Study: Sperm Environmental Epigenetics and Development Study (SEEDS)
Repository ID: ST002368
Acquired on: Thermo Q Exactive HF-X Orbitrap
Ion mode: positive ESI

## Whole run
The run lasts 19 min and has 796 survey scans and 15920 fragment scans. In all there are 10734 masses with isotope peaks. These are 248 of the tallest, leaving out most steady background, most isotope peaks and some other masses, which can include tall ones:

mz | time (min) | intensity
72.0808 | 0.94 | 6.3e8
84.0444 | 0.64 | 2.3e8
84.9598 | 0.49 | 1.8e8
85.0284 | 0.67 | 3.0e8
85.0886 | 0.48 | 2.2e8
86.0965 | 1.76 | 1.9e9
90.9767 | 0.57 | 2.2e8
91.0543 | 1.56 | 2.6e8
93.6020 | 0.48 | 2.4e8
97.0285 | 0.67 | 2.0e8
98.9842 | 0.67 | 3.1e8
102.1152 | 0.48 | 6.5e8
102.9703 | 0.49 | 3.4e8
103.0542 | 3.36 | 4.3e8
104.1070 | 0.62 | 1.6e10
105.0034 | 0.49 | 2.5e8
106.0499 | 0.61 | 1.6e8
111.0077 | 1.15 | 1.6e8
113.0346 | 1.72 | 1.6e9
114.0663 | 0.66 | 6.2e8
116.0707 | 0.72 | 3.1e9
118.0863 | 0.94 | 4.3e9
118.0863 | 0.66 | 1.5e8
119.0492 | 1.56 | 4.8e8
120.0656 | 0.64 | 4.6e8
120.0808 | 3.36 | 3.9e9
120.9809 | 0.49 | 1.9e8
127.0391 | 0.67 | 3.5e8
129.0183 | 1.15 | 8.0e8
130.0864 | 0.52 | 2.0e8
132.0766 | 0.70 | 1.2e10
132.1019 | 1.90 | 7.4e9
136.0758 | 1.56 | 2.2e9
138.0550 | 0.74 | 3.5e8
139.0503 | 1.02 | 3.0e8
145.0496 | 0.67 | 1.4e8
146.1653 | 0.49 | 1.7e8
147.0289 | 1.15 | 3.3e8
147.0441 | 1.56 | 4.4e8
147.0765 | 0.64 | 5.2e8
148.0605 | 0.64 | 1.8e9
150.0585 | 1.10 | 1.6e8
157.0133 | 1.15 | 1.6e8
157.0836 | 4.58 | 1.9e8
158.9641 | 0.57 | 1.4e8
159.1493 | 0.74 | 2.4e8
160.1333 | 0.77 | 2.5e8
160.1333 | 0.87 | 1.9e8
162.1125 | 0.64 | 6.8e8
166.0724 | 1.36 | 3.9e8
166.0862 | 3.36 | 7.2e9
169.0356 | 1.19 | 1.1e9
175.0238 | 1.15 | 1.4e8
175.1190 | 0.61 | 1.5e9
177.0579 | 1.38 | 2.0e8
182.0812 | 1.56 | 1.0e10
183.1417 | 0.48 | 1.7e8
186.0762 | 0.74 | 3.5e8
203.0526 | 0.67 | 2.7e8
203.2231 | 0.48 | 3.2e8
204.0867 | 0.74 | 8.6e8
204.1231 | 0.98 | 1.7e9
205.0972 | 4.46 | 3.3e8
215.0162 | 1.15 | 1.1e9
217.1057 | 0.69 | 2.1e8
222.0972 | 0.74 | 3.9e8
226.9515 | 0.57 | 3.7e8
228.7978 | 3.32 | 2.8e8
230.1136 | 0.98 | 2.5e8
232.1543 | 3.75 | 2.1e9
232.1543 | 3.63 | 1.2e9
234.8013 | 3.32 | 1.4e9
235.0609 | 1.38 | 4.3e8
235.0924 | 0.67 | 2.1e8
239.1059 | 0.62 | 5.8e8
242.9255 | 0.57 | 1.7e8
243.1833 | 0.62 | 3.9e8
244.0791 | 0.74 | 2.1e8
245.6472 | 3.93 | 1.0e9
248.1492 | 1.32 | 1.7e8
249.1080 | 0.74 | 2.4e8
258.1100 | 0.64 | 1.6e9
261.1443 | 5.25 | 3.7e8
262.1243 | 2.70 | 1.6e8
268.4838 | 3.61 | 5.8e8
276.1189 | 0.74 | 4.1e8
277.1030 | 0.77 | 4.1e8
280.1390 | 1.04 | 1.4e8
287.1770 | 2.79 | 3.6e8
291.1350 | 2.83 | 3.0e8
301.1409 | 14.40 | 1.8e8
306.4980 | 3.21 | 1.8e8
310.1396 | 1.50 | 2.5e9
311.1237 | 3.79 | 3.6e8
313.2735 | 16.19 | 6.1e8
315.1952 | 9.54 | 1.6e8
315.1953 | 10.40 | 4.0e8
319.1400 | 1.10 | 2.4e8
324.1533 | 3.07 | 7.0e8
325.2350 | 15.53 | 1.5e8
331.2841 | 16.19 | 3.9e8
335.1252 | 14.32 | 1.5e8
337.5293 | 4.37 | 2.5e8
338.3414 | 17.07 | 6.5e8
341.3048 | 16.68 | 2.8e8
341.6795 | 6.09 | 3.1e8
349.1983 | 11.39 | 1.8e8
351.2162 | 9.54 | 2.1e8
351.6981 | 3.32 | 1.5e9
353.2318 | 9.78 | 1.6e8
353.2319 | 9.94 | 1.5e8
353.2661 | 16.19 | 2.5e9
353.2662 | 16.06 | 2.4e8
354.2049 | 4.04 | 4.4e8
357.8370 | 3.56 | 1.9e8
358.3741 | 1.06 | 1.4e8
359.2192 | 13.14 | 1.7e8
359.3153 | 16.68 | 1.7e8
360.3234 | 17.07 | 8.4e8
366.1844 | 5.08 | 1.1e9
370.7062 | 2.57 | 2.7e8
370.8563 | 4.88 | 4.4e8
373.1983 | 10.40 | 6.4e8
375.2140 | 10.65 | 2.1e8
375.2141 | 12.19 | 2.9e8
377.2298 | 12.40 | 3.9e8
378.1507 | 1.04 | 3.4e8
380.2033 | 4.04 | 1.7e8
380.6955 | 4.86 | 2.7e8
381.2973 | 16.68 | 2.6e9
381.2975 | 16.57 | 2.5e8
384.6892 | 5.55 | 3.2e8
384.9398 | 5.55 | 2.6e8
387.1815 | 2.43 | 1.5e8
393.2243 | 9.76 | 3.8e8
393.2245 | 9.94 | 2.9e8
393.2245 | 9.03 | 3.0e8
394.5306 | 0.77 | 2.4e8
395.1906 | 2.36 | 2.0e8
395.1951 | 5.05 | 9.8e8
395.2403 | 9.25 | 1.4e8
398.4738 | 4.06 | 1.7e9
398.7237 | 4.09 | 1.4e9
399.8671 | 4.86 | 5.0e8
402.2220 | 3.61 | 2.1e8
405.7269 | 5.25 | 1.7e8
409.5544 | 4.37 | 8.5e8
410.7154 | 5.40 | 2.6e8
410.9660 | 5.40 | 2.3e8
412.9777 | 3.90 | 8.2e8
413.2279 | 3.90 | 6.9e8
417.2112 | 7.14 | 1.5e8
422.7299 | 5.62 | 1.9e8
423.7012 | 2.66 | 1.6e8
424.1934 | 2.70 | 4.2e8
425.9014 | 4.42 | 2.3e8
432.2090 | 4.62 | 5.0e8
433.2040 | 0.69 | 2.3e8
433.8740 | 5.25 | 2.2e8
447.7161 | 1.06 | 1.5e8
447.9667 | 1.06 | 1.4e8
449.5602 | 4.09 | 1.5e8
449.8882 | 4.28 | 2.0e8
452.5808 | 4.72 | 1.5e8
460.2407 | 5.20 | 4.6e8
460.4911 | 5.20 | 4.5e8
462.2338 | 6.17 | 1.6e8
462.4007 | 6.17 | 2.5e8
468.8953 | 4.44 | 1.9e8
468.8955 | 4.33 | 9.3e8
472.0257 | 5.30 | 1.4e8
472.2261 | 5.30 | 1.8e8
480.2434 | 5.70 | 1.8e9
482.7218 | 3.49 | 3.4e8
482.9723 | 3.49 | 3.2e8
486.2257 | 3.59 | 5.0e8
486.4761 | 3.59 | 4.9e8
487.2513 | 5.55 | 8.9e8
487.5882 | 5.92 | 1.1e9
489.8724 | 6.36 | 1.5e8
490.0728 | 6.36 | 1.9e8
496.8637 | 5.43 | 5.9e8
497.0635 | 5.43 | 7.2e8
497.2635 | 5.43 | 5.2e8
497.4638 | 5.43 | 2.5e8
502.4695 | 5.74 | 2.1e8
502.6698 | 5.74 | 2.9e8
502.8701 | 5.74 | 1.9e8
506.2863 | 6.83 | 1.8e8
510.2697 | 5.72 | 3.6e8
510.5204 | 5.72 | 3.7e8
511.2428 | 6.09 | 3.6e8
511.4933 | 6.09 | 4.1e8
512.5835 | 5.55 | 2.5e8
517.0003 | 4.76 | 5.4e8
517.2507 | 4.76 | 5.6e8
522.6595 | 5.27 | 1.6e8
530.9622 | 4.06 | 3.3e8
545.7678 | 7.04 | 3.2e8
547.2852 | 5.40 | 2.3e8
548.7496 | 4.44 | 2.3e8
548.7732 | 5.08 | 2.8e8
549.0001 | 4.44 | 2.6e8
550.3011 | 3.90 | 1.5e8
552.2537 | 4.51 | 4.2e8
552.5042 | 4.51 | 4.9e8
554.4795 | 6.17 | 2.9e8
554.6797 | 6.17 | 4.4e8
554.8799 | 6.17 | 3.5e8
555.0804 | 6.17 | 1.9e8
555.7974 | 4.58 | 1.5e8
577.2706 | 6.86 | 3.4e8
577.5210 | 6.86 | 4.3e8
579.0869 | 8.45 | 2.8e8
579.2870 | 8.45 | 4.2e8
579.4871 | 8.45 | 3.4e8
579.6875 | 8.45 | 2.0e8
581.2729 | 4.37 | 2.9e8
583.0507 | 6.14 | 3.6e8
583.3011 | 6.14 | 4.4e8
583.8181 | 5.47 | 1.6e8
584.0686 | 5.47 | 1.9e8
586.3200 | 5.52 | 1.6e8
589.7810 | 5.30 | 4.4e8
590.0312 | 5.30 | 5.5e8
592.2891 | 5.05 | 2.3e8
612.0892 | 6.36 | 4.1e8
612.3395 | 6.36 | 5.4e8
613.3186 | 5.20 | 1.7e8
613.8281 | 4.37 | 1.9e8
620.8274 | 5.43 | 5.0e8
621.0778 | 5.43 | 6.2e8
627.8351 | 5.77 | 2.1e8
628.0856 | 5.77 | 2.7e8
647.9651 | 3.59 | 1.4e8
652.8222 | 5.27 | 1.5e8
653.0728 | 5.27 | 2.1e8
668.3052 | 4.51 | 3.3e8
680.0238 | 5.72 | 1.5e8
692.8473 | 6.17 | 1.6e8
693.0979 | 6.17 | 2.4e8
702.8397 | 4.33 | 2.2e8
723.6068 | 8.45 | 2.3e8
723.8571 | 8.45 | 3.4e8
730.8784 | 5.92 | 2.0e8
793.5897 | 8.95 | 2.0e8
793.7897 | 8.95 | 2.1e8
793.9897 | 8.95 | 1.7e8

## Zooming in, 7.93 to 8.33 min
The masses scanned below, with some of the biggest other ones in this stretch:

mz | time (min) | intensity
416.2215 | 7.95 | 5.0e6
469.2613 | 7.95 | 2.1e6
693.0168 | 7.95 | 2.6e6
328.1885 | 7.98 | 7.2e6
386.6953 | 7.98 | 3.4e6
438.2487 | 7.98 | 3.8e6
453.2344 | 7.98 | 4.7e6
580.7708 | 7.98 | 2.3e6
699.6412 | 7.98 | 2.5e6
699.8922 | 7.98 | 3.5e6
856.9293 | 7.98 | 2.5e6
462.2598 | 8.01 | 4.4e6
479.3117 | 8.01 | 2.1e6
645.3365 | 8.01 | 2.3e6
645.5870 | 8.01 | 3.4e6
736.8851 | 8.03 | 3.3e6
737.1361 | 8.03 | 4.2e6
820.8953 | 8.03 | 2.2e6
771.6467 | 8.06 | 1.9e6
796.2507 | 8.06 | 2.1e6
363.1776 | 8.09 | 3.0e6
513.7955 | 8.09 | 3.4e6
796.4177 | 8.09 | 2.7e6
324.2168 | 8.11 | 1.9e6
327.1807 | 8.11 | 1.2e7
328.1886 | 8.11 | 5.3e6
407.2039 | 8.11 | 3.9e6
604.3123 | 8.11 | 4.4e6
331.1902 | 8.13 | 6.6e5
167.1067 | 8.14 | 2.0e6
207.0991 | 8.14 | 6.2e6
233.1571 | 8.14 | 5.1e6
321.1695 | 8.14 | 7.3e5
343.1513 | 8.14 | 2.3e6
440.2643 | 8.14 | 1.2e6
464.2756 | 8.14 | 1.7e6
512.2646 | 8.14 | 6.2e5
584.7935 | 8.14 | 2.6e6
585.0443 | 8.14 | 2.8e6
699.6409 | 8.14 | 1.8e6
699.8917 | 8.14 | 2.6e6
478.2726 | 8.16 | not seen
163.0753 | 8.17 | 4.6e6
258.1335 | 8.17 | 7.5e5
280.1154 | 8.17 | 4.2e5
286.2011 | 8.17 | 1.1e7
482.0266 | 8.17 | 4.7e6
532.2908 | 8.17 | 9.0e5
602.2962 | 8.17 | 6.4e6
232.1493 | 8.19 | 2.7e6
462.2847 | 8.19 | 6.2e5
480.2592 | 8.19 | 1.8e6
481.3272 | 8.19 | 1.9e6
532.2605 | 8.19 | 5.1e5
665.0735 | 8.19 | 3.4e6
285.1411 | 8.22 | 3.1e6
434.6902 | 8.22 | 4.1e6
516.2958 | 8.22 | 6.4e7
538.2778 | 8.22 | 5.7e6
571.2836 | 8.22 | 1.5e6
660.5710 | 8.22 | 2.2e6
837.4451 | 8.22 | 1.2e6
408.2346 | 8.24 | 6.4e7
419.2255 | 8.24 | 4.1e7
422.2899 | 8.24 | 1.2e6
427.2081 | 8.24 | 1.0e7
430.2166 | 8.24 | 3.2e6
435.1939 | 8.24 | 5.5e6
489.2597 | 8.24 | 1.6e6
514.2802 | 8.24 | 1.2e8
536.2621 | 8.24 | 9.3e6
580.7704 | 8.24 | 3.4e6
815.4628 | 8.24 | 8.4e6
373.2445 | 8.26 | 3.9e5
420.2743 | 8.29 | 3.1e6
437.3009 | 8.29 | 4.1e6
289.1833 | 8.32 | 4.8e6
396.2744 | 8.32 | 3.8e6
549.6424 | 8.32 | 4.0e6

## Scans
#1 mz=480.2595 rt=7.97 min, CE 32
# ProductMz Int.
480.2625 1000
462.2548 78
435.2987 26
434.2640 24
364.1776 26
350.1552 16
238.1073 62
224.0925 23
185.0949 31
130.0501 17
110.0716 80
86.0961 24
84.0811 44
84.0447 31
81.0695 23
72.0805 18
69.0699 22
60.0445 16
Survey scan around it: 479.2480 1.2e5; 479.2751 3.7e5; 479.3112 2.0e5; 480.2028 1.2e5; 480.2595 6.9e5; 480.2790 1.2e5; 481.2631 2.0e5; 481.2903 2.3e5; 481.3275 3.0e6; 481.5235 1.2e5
Ion formula probably C25H38NO8+. The call may need more than this one scan.
Annotated peaks:
480.2625: C25H38NO8+ precursor
238.1073: C12H16NO4+
224.0925: C11H14NO4+
130.0501: C5H8NO3+
86.0961: C5H12N+
84.0811: C5H10N+
84.0447: C4H6NO+
81.0695: C6H9+
72.0805: C4H10N+
69.0699: C5H9+
60.0445: C2H6NO+

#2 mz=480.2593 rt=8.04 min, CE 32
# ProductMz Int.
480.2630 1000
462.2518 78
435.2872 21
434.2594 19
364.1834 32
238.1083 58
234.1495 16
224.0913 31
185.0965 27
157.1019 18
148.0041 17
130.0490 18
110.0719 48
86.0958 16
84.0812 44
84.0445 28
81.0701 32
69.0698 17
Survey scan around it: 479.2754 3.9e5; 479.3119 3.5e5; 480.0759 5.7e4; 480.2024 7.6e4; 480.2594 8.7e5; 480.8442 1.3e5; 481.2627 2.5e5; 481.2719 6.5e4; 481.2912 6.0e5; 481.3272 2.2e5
Low-mass fragments fit 157.1019 C12H13+, 84.0812 C5H10N+, 84.0445 C4H6NO+, 81.0701 C6H9+, 69.0698 C5H9+. Possible markers: 84.0812 (lysine or pipecolate immonium), 84.0445 (glutamate or glutamine fragment).

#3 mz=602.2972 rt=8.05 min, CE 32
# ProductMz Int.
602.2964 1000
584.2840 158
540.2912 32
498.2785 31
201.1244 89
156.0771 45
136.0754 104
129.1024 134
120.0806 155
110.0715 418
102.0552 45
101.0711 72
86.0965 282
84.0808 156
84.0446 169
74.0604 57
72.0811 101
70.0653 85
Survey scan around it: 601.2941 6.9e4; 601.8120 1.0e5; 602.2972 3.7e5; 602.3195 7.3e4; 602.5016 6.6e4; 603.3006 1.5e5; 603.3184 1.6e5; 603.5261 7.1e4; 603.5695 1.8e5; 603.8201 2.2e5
Low-mass fragments fit 156.0771 C6H10N3O2+, 129.1024 C6H13N2O+, 120.0806 C8H10N+, 110.0715 C5H8N3+, 102.0552 C4H8NO2+, 101.0711 C4H9N2O+, 86.0965 C5H12N+, 84.0808 C5H10N+, 84.0446 C4H6NO+, 74.0604 C3H8NO+, 72.0811 C4H10N+, 70.0653 C4H8N+. Possible markers: 120.0806 (phenylalanine immonium), 110.0715 (histidine immonium), 86.0965 (leucine or isoleucine immonium).

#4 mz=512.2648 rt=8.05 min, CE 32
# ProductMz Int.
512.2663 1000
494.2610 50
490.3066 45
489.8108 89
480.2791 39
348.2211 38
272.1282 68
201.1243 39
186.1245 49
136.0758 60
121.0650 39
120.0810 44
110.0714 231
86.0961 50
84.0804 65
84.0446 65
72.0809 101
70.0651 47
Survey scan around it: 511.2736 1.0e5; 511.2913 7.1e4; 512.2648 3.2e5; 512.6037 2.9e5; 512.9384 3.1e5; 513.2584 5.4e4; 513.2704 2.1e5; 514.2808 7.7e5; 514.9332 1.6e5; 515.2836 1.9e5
Low-mass fragments fit 136.0758 C8H10NO+, 121.0650 C8H9O+, 120.0810 C8H10N+, 110.0714 C5H8N3+, 86.0961 C5H12N+, 84.0804 C5H10N+, 84.0446 C4H6NO+, 72.0809 C4H10N+, 70.0651 C4H8N+. Possible markers: 136.0758 (tyrosine immonium), 120.0810 (phenylalanine immonium), 110.0714 (histidine immonium). The spectrum may be mixed.

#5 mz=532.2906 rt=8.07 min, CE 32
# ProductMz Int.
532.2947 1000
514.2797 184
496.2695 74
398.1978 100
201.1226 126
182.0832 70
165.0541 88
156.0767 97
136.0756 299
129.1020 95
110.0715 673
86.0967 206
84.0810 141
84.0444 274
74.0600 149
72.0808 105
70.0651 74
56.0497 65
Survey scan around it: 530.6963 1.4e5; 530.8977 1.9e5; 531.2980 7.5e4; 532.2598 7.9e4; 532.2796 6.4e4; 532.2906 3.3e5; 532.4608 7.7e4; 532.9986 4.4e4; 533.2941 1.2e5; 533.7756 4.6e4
Low-mass fragments fit 156.0767 C6H10N3O2+, 136.0756 C8H10NO+, 129.1020 C6H13N2O+, 110.0715 C5H8N3+, 86.0967 C5H12N+, 84.0810 C5H10N+, 84.0444 C4H6NO+, 74.0600 C3H8NO+, 72.0808 C4H10N+, 70.0651 C4H8N+, 56.0497 C3H6N+. Possible markers: 136.0756 (tyrosine immonium), 110.0715 (histidine immonium), 86.0967 (leucine or isoleucine immonium). The spectrum may be mixed.

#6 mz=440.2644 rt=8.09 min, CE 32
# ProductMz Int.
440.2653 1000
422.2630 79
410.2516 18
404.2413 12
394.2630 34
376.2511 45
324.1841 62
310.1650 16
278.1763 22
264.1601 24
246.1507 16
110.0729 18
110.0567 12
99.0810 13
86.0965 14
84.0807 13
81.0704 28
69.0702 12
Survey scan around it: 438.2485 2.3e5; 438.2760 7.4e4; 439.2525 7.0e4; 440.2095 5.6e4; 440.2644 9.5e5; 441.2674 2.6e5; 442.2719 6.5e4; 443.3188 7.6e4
Ion formula probably C23H38NO7+.

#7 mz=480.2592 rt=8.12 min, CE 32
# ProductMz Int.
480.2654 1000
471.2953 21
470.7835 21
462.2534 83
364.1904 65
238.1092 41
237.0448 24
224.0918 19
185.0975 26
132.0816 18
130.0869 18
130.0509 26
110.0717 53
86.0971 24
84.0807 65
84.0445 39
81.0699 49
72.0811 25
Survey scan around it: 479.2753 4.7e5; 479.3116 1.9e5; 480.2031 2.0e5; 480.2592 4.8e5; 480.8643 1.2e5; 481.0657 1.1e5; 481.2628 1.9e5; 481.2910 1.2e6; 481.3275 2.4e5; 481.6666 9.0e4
Low-mass fragments fit 130.0869 C6H12NO2+, 110.0717 C5H8N3+, 86.0971 C5H12N+, 84.0807 C5H10N+, 84.0445 C4H6NO+, 81.0699 C6H9+, 72.0811 C4H10N+. Possible markers: 110.0717 (histidine immonium), 86.0971 (leucine or isoleucine immonium), 84.0807 (lysine or pipecolate immonium). The spectrum may be mixed.

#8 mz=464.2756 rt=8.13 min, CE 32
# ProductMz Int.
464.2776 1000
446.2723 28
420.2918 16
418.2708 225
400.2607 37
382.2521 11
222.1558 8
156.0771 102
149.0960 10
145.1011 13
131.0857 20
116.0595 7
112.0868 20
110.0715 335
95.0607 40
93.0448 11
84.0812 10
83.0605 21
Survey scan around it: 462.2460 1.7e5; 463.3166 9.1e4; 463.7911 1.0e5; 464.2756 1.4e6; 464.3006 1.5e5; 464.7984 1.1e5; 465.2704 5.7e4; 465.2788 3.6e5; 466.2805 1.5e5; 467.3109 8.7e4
C24H38N3O6+; most likely C24H37N3O6 as [M+H]+. No structure assigned.
Annotated peaks:
464.2776: C24H38N3O6+ precursor
418.2708: C23H36N3O4+ loss of CH2O2
400.2607: C23H34N3O3+ loss of CH2O2 + H2O
156.0771: C6H10N3O2+
131.0857: C10H11+
112.0868: C5H10N3+
110.0715: C5H8N3+
95.0607: C5H7N2+
83.0605: C4H7N2+

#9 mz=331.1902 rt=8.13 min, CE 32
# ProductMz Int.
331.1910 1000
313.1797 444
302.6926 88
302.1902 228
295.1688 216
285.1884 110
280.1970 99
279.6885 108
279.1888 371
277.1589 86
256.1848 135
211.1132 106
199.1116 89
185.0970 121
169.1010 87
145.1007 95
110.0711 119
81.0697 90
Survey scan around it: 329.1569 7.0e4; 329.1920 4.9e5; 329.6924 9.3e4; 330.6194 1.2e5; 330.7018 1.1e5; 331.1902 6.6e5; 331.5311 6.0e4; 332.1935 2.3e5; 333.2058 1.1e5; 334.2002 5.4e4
The ion is C20H27O4+.
Annotated peaks:
331.1910: C20H27O4+ precursor
313.1797: C20H25O3+ loss of H2O
295.1688: C20H23O2+ loss of 2 H2O
277.1589: C20H21O+ loss of 3 H2O
199.1116: C14H15O+
185.0970: C13H13O+
169.1010: C13H13+
145.1007: C11H13+
81.0697: C6H9+

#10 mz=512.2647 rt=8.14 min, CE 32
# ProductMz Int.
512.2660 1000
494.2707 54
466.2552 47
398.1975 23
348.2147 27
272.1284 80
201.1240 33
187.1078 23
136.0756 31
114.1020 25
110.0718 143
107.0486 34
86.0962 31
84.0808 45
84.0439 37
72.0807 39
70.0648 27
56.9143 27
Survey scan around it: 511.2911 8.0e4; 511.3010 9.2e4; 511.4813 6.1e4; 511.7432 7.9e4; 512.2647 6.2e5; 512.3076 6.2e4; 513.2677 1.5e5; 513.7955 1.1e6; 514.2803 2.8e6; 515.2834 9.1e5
Low-mass fragments fit 136.0756 C8H10NO+, 110.0718 C5H8N3+, 86.0962 C5H12N+, 84.0808 C5H10N+, 84.0439 C4H6NO+, 72.0807 C4H10N+, 70.0648 C4H8N+. Possible markers: 136.0756 (tyrosine immonium), 110.0718 (histidine immonium), 86.0962 (leucine or isoleucine immonium).

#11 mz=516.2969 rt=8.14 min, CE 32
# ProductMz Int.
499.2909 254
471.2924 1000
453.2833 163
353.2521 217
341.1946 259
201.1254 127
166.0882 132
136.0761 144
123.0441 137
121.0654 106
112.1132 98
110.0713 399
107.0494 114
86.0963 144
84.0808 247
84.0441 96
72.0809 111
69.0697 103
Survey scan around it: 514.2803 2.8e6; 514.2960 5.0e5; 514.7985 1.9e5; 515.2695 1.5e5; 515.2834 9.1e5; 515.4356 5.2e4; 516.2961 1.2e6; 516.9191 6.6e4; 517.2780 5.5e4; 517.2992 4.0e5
The ion is C29H42NO7+. A better scan would help confirm this.

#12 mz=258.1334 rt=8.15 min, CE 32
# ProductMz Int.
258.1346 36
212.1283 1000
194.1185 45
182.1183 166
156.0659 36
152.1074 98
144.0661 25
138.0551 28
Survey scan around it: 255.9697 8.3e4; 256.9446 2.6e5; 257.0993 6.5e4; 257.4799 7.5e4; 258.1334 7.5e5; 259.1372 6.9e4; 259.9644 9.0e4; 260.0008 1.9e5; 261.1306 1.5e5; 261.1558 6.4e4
C12H20NO5+; most likely C12H19NO5 as [M+H]+. No structure assigned.
Annotated peaks:
258.1346: C12H20NO5+ precursor
212.1283: C11H18NO3+ loss of CH2O2
194.1185: C11H16NO2+ loss of CH2O2 + H2O
182.1183: C10H16NO2+ loss of C2H4O3
152.1074: C9H14NO+

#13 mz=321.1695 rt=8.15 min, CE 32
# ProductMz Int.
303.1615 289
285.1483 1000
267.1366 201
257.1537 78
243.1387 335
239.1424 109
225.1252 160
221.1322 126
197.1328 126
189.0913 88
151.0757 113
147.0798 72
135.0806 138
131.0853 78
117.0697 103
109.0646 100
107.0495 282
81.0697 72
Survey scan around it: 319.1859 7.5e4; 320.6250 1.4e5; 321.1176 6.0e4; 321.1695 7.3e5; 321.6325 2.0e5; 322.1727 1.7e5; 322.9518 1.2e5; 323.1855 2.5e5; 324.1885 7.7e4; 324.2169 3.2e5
The ion is C18H25O5+.
Annotated peaks:
285.1483: C18H21O3+ loss of 2 H2O
257.1537: C17H21O2+ loss of CH2O2 + H2O
243.1387: C16H19O2+ loss of C2H6O3
239.1424: C17H19O+
221.1322: C17H17+
197.1328: C15H17+
189.0913: C12H13O2+
151.0757: C9H11O2+
147.0798: C10H11O+
135.0806: C9H11O+
131.0853: C10H11+
117.0697: C9H9+
109.0646: C7H9O+
107.0495: C7H7O+
81.0697: C6H9+

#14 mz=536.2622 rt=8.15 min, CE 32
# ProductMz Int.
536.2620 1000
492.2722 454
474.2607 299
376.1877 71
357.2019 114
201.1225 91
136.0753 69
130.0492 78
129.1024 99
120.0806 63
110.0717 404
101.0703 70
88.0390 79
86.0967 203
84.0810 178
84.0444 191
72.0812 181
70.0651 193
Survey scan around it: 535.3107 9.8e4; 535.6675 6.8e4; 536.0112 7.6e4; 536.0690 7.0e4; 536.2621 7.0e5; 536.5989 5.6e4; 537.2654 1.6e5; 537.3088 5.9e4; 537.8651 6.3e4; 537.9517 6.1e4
C29H39NNaO7+; most likely C29H39NO7 as [M+Na]+. No structure assigned. A better scan would help confirm this.
Annotated peaks:
536.2620: C29H39NNaO7+ precursor
492.2722: C28H39NNaO5+ loss of CO2
474.2607: C28H37NNaO4+ loss of CH2O3
376.1877: C22H27NNaO3+
136.0753: C8H10NO+
130.0492: C5H8NO3+
120.0806: C8H10N+
88.0390: C3H6NO2+
86.0967: C5H12N+
84.0810: C5H10N+
84.0444: C4H6NO+
72.0812: C4H10N+
70.0651: C4H8N+

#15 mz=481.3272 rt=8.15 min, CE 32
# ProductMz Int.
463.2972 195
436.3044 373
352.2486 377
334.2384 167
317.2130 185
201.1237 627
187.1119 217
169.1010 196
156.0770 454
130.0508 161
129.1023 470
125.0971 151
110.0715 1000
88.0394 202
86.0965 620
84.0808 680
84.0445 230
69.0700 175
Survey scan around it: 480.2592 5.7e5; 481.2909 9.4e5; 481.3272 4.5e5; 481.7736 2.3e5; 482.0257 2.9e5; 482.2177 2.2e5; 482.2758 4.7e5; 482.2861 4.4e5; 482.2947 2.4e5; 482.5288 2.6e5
Low-mass fragments fit 169.1010 C13H13+, 156.0770 C6H10N3O2+, 129.1023 C6H13N2O+, 110.0715 C5H8N3+, 88.0394 C3H6NO2+, 86.0965 C5H12N+, 84.0808 C5H10N+, 84.0445 C4H6NO+, 69.0700 C5H9+. Possible markers: 110.0715 (histidine immonium), 86.0965 (leucine or isoleucine immonium), 84.0808 (lysine or pipecolate immonium). The spectrum may be mixed.

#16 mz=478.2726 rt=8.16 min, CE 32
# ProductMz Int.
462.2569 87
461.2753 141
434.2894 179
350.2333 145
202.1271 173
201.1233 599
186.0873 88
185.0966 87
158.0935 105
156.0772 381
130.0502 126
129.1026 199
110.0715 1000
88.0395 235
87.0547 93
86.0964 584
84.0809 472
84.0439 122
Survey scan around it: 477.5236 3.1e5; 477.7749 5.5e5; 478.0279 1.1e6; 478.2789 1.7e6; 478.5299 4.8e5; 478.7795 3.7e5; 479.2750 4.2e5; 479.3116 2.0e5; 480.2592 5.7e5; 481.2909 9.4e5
Low-mass fragments fit 156.0772 C6H10N3O2+, 130.0502 C5H8NO3+, 129.1026 C6H13N2O+, 110.0715 C5H8N3+, 88.0395 C3H6NO2+, 86.0964 C5H12N+, 84.0809 C5H10N+. Possible markers: 110.0715 (histidine immonium), 86.0964 (leucine or isoleucine immonium), 84.0809 (lysine or pipecolate immonium).

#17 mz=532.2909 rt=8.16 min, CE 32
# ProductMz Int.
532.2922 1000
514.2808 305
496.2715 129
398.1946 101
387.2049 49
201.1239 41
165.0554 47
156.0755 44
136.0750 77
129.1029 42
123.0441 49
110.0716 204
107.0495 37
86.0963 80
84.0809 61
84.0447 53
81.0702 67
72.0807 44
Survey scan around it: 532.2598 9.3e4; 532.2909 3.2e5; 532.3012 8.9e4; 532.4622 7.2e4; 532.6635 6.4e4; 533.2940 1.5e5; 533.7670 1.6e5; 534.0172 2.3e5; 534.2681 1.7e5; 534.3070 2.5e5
Ion formula probably C29H42NO8+. The spectrum may be mixed.
Annotated peaks:
532.2922: C29H42NO8+ precursor
514.2808: C29H40NO7+ loss of H2O
496.2715: C29H38NO6+ loss of 2 H2O
398.1946: C20H30O8+•
387.2049: C22H29NO5+•
165.0554: C9H9O3+
136.0750: C8H10NO+
123.0441: C7H7O2+
107.0495: C7H7O+
86.0963: C5H12N+
84.0809: C5H10N+
84.0447: C4H6NO+
81.0702: C6H9+
72.0807: C4H10N+

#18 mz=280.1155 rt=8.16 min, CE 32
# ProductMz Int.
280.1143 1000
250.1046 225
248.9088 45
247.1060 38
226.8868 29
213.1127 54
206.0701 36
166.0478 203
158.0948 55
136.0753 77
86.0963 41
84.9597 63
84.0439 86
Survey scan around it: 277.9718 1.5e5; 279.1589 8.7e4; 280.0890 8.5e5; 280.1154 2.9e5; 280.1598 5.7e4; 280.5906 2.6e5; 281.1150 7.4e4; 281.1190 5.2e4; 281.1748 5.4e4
Comes out with scan 12, and together they fit one molecule, C12H19NO5, as [M+H]+ there and [M+Na]+ here. The ion is then C12H19NNaO5+.
Annotated peaks:
280.1143: C12H19NNaO5+ precursor
250.1046: C11H17NNaO4+ loss of CH2O
213.1127: C11H17O4+ loss of CH2NNaO
166.0478: C6H9NNaO3+
158.0948: C9H13NNa+
136.0753: C8H10NO+
86.0963: C5H12N+
84.0439: C4H6NO+

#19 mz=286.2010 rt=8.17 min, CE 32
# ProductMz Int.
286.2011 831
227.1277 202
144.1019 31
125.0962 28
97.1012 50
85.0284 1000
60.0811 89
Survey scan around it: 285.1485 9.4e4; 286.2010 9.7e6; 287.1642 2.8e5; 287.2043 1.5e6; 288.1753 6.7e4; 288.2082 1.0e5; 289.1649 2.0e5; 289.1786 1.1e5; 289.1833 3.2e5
The ion is C15H28NO4+.
Annotated peaks:
286.2011: C15H28NO4+ precursor
227.1277: C12H19O4+ loss of C3H9N
97.1012: C7H13+
85.0284: C4H5O2+
60.0811: C3H10N+

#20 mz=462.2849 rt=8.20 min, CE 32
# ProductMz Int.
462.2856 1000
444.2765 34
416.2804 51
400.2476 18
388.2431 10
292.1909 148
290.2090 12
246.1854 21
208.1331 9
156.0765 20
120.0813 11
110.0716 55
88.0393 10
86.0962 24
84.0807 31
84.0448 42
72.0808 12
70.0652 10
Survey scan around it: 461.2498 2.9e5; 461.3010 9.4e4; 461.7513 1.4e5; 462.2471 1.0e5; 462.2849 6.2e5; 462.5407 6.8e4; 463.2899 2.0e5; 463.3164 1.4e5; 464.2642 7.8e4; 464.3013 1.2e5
Ion formula probably C26H40NO6+.
Annotated peaks:
462.2856: C26H40NO6+ precursor
444.2765: C26H38NO5+ loss of H2O
416.2804: C25H38NO4+ loss of CH2O2
400.2476: C24H34NO4+ loss of C2H6O2
292.1909: C17H26NO3+
246.1854: C16H24NO+
208.1331: C12H18NO2+
120.0813: C8H10N+
88.0393: C3H6NO2+
86.0962: C5H12N+
84.0807: C5H10N+
84.0448: C4H6NO+
72.0808: C4H10N+
70.0652: C4H8N+

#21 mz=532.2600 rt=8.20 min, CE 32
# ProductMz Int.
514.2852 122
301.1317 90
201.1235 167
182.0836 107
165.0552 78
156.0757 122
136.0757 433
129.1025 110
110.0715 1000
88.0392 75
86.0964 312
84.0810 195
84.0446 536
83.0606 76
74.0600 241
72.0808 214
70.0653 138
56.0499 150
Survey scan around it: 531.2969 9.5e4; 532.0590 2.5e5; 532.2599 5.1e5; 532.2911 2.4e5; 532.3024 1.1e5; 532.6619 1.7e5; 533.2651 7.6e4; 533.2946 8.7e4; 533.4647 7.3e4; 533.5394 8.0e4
Low-mass fragments fit 136.0757 C8H10NO+, 129.1025 C6H13N2O+, 110.0715 C5H8N3+, 88.0392 C3H6NO2+, 86.0964 C5H12N+, 84.0810 C5H10N+, 84.0446 C4H6NO+, 83.0606 C4H7N2+, 74.0600 C3H8NO+, 72.0808 C4H10N+, 70.0653 C4H8N+, 56.0499 C3H6N+. Possible markers: 136.0757 (tyrosine immonium), 110.0715 (histidine immonium), 86.0964 (leucine or isoleucine immonium). Ranked ion formulas (unconfirmed): C34H34N3O3+ 0.41. The spectrum may be mixed.

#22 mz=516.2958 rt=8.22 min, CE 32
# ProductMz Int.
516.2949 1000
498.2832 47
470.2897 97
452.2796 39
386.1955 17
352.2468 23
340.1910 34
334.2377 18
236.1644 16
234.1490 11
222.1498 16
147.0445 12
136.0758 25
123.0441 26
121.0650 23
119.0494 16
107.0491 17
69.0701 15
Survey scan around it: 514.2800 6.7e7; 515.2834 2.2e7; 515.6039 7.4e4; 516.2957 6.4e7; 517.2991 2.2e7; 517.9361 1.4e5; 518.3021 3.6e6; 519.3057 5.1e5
C29H42NO7+; most likely C29H41NO7 as [M+H]+. No structure assigned.
Annotated peaks:
516.2949: C29H42NO7+ precursor
470.2897: C28H40NO5+ loss of CH2O2
452.2796: C28H38NO4+ loss of CH2O2 + H2O
386.1955: C22H28NO5+
340.1910: C21H26NO3+
334.2377: C20H32NO3+
236.1644: C14H22NO2+
234.1490: C14H20NO2+
222.1498: C13H20NO2+
147.0445: C9H7O2+
136.0758: C8H10NO+
123.0441: C7H7O2+
121.0650: C8H9O+
119.0494: C8H7O+
107.0491: C7H7O+
69.0701: C5H9+

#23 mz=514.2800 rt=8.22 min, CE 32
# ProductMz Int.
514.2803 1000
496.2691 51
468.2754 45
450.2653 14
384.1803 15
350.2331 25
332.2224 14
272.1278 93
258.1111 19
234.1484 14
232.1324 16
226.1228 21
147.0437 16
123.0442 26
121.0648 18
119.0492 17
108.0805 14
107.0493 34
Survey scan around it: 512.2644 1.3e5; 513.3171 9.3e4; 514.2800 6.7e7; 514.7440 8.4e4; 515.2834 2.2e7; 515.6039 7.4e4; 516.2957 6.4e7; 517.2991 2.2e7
Comes out with scan 14, and the two masses fit one molecule, C29H39NO7, as [M+Na]+ there and [M+H]+ here. So this ion is probably C29H40NO7+.
Annotated peaks:
514.2803: C29H40NO7+ precursor
496.2691: C29H38NO6+ loss of H2O
468.2754: C28H38NO5+ loss of CH2O2
450.2653: C28H36NO4+ loss of CH2O2 + H2O
384.1803: C22H26NO5+
350.2331: C20H32NO4+
332.2224: C20H30NO3+
272.1278: C16H18NO3+
234.1484: C14H20NO2+
226.1228: C15H16NO+
147.0437: C9H7O2+
123.0442: C7H7O2+
121.0648: C8H9O+
119.0492: C8H7O+
108.0805: C7H10N+
107.0493: C7H7O+

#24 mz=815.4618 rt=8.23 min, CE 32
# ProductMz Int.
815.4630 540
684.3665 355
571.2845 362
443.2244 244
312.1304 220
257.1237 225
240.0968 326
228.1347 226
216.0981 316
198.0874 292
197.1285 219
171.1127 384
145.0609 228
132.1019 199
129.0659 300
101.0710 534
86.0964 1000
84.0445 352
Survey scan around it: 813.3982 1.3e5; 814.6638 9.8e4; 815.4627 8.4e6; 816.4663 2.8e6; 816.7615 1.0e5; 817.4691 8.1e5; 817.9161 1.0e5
C35H63N10O12+; most likely C35H62N10O12 as [M+H]+. No structure assigned.
Annotated peaks:
815.4630: C35H63N10O12+ precursor
684.3665: C29H50N9O10+
571.2845: C23H39N8O9+
257.1237: C9H21O8+
240.0968: C8H12N6O3+•
228.1347: C10H18N3O3+
216.0981: C8H14N3O4+
198.0874: C8H12N3O3+
197.1285: C10H17N2O2+
171.1127: C8H15N2O2+
145.0609: C5H9N2O3+
132.1019: C6H14NO2+
129.0659: C5H9N2O2+
101.0710: C4H9N2O+
86.0964: C5H12N+
84.0445: C4H6NO+

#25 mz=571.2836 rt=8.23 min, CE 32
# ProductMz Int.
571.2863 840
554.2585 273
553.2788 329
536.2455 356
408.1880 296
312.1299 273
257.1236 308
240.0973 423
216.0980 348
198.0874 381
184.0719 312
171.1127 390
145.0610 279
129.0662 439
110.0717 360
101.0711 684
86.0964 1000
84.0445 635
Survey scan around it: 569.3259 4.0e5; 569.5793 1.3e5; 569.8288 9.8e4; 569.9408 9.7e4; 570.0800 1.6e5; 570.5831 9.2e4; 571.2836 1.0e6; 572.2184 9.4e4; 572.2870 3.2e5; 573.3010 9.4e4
Appears at about the same time as scan 24, which has this ion among its fragments, so it may be a piece formed before the scan. Without that clue: Neutral losses: NH3 to 554.2585, H2O + NH3 to 536.2455. Low-mass fragments fit 171.1127 C8H15N2O2+, 145.0610 C5H9N2O3+, 129.0662 C5H9N2O2+, 110.0717 C5H8N3+, 101.0711 C4H9N2O+, 86.0964 C5H12N+, 84.0445 C4H6NO+. Possible markers: 110.0717 (histidine immonium), 84.0445 (glutamate or glutamine fragment). Ranked ion formulas (unconfirmed): C23H39N8O9+ 0.24; C22H43N4O13+ 0.16.

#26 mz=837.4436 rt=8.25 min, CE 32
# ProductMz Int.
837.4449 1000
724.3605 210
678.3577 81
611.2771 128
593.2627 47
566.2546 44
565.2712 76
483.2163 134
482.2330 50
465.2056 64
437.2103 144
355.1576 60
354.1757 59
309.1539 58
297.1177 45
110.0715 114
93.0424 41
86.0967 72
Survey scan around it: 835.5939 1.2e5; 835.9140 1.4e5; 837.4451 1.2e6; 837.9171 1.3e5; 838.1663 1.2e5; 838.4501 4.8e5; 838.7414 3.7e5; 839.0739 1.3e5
Comes out with scan 24, and together they fit one molecule, C35H62N10O12, as [M+H]+ there and [M+Na]+ here. The ion is then C35H62N10NaO12+.
Annotated peaks:
837.4449: C35H62N10NaO12+ precursor
110.0715: C5H8N3+
93.0424: C3H6N2Na+
86.0967: C5H12N+

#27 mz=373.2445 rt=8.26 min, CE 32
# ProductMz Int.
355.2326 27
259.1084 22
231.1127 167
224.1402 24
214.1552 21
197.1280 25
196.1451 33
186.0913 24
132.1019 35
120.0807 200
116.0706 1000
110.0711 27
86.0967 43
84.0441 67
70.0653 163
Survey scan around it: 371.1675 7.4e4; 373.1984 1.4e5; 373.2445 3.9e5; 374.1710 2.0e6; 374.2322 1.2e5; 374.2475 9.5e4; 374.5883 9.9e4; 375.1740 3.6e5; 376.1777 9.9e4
Ion formula probably C17H33N4O5+. Likely class: Carboxylic acids and derivatives.
Annotated peaks:
120.0807: C8H10N+
116.0706: C5H10NO2+
86.0967: C5H12N+
84.0441: C4H6NO+
70.0653: C4H8N+

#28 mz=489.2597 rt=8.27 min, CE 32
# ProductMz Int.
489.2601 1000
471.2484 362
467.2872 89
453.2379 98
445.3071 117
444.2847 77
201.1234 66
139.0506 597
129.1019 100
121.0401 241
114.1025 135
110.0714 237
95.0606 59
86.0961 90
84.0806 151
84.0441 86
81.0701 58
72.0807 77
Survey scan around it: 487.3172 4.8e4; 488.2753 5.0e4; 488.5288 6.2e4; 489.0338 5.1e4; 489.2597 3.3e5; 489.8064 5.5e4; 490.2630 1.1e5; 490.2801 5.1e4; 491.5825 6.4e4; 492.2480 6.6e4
C26H37N2O7+; most likely C26H36N2O7 as [M+H]+. No structure assigned. A better scan would help confirm this.
Annotated peaks:
489.2601: C26H37N2O7+ precursor
471.2484: C26H35N2O6+ loss of H2O
453.2379: C26H33N2O5+ loss of 2 H2O
201.1234: C9H17N2O3+
139.0506: C6H7N2O2+
129.1019: C6H13N2O+
121.0401: C6H5N2O+
95.0606: C5H7N2+
86.0961: C5H12N+
84.0806: C5H10N+
84.0441: C4H6NO+
81.0701: C6H9+
72.0807: C4H10N+

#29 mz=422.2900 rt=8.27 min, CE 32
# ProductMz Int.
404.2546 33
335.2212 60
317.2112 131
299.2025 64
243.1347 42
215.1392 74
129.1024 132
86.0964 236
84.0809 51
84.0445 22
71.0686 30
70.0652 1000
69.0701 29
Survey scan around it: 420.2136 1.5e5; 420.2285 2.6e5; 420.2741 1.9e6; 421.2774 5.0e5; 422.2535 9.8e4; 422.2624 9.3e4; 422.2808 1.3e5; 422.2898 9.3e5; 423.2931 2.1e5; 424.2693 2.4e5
Ion formula probably C24H40NO5+. A better scan would help confirm this.
Annotated peaks:
335.2212: C20H31O4+ loss of C4H9NO
317.2112: C20H29O3+
86.0964: C5H12N+
84.0809: C5H10N+
70.0652: C4H8N+

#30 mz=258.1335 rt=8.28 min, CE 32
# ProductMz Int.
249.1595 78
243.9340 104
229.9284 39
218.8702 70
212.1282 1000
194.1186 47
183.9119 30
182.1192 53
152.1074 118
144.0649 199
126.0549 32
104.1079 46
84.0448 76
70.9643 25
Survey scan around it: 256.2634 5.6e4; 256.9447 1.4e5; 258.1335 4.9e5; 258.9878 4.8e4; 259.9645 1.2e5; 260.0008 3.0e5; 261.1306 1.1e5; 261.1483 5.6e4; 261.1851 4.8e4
C12H20NO5+; most likely C12H19NO5 as [M+H]+. No structure assigned.
Annotated peaks:
212.1282: C11H18NO3+ loss of CH2O2
194.1186: C11H16NO2+ loss of CH2O2 + H2O
152.1074: C9H14NO+
144.0649: C6H10NO3+
104.1079: C5H14NO+
84.0448: C4H6NO+

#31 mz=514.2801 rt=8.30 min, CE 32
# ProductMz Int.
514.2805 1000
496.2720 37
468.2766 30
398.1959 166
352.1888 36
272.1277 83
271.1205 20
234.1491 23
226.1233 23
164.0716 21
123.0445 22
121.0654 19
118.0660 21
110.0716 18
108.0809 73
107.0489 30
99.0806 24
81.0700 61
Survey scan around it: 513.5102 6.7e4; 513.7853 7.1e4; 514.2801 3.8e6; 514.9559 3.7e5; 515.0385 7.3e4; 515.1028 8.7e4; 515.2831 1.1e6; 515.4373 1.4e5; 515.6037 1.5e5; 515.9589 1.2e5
Elutes with scan 14, and together they fit one molecule, C29H39NO7, as [M+Na]+ there and [M+H]+ here. That would make the ion C29H40NO7+.
Annotated peaks:
514.2805: C29H40NO7+ precursor
468.2766: C28H38NO5+ loss of CH2O2
398.1959: C23H28NO5+
352.1888: C19H28O6+•
272.1277: C16H18NO3+
271.1205: C16H17NO3+•
234.1491: C14H20NO2+
226.1233: C15H16NO+
164.0716: C9H10NO2+
123.0445: C7H7O2+
121.0654: C8H9O+
118.0660: C8H8N+
108.0809: C7H10N+
107.0489: C7H7O+
99.0806: C6H11O+
81.0700: C6H9+

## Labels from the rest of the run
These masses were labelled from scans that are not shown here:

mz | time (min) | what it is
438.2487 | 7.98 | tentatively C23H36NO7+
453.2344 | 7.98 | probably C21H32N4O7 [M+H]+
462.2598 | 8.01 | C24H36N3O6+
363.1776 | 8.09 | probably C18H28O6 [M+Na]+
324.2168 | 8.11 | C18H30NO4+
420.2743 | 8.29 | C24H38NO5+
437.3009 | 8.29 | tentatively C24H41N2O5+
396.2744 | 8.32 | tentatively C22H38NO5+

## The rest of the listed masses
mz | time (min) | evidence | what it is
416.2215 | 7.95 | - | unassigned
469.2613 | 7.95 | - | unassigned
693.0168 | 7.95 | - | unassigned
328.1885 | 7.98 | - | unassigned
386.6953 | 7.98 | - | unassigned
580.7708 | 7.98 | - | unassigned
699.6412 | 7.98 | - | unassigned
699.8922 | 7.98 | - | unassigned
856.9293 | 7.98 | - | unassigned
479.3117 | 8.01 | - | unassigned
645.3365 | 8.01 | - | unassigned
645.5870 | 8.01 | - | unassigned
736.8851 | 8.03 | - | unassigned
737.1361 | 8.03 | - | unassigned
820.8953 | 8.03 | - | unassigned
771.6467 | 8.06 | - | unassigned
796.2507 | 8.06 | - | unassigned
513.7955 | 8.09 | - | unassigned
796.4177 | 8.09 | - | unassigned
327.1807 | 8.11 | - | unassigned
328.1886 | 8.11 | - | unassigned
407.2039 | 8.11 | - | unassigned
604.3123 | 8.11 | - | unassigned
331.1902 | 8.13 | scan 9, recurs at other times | C20H27O4+ (perhaps background, or a peak's tail)
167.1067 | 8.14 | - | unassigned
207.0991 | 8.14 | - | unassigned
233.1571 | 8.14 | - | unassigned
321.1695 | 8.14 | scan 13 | C18H25O5+
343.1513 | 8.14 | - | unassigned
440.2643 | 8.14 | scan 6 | tentatively C23H38NO7+
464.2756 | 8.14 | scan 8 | probably C24H37N3O6 [M+H]+
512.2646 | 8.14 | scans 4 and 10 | unassigned
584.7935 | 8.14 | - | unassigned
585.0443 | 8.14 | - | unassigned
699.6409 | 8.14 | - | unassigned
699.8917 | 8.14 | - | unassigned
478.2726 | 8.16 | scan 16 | unassigned
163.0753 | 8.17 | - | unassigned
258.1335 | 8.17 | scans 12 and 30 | probably C12H19NO5 [M+H]+
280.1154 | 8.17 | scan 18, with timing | probably [M+Na]+ of the molecule that gives 258.1335 (C12H19NO5)
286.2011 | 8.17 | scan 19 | C15H28NO4+
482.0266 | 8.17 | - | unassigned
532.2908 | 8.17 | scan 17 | tentatively C29H42NO8+ (the spectrum may be mixed)
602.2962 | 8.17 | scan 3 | unassigned
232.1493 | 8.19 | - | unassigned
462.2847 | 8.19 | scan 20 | tentatively C26H40NO6+
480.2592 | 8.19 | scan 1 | tentatively C25H38NO8+
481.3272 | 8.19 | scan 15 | unassigned
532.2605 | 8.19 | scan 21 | unassigned
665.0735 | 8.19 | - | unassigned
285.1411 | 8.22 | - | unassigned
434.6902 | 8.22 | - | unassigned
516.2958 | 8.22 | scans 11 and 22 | probably C29H41NO7 [M+H]+
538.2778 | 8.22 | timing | probably [M+Na]+ of the molecule that gives 516.2958 (C29H41NO7)
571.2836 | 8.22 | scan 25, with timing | probably an in-source fragment of the molecule that gives 815.4628 (C35H62N10O12)
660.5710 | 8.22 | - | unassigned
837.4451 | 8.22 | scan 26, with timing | probably [M+Na]+ of the molecule that gives 815.4628 (C35H62N10O12)
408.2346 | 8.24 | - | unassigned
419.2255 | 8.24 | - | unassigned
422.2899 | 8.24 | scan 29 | tentatively C24H40NO5+
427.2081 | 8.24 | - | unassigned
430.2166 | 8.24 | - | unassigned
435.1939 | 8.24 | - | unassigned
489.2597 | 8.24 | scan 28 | probably C26H36N2O7 [M+H]+
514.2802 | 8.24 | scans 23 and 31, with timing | probably [M+H]+ of the molecule that gives 536.2621 (C29H39NO7)
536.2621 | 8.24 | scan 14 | probably C29H39NO7 [M+Na]+
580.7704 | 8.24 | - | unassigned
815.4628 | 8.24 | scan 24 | probably C35H62N10O12 [M+H]+
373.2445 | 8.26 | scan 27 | tentatively C17H33N4O5+
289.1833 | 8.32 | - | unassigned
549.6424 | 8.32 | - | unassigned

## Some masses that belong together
- At 8.17 min, 2 masses probably come from one molecule, C12H19NO5: 258.1335 [M+H]+ and 280.1154 [M+Na]+.
- At 8.22 min, 2 masses probably come from one molecule, C29H41NO7: 516.2958 [M+H]+ and 538.2778 [M+Na]+.
- At 8.24 min, 2 masses probably come from one molecule, C29H39NO7: 536.2621 [M+Na]+ and 514.2802 [M+H]+.
- At 8.24 min, 3 masses probably come from one molecule, C35H62N10O12: 815.4628 [M+H]+, 837.4451 [M+Na]+ and 571.2836 fragment.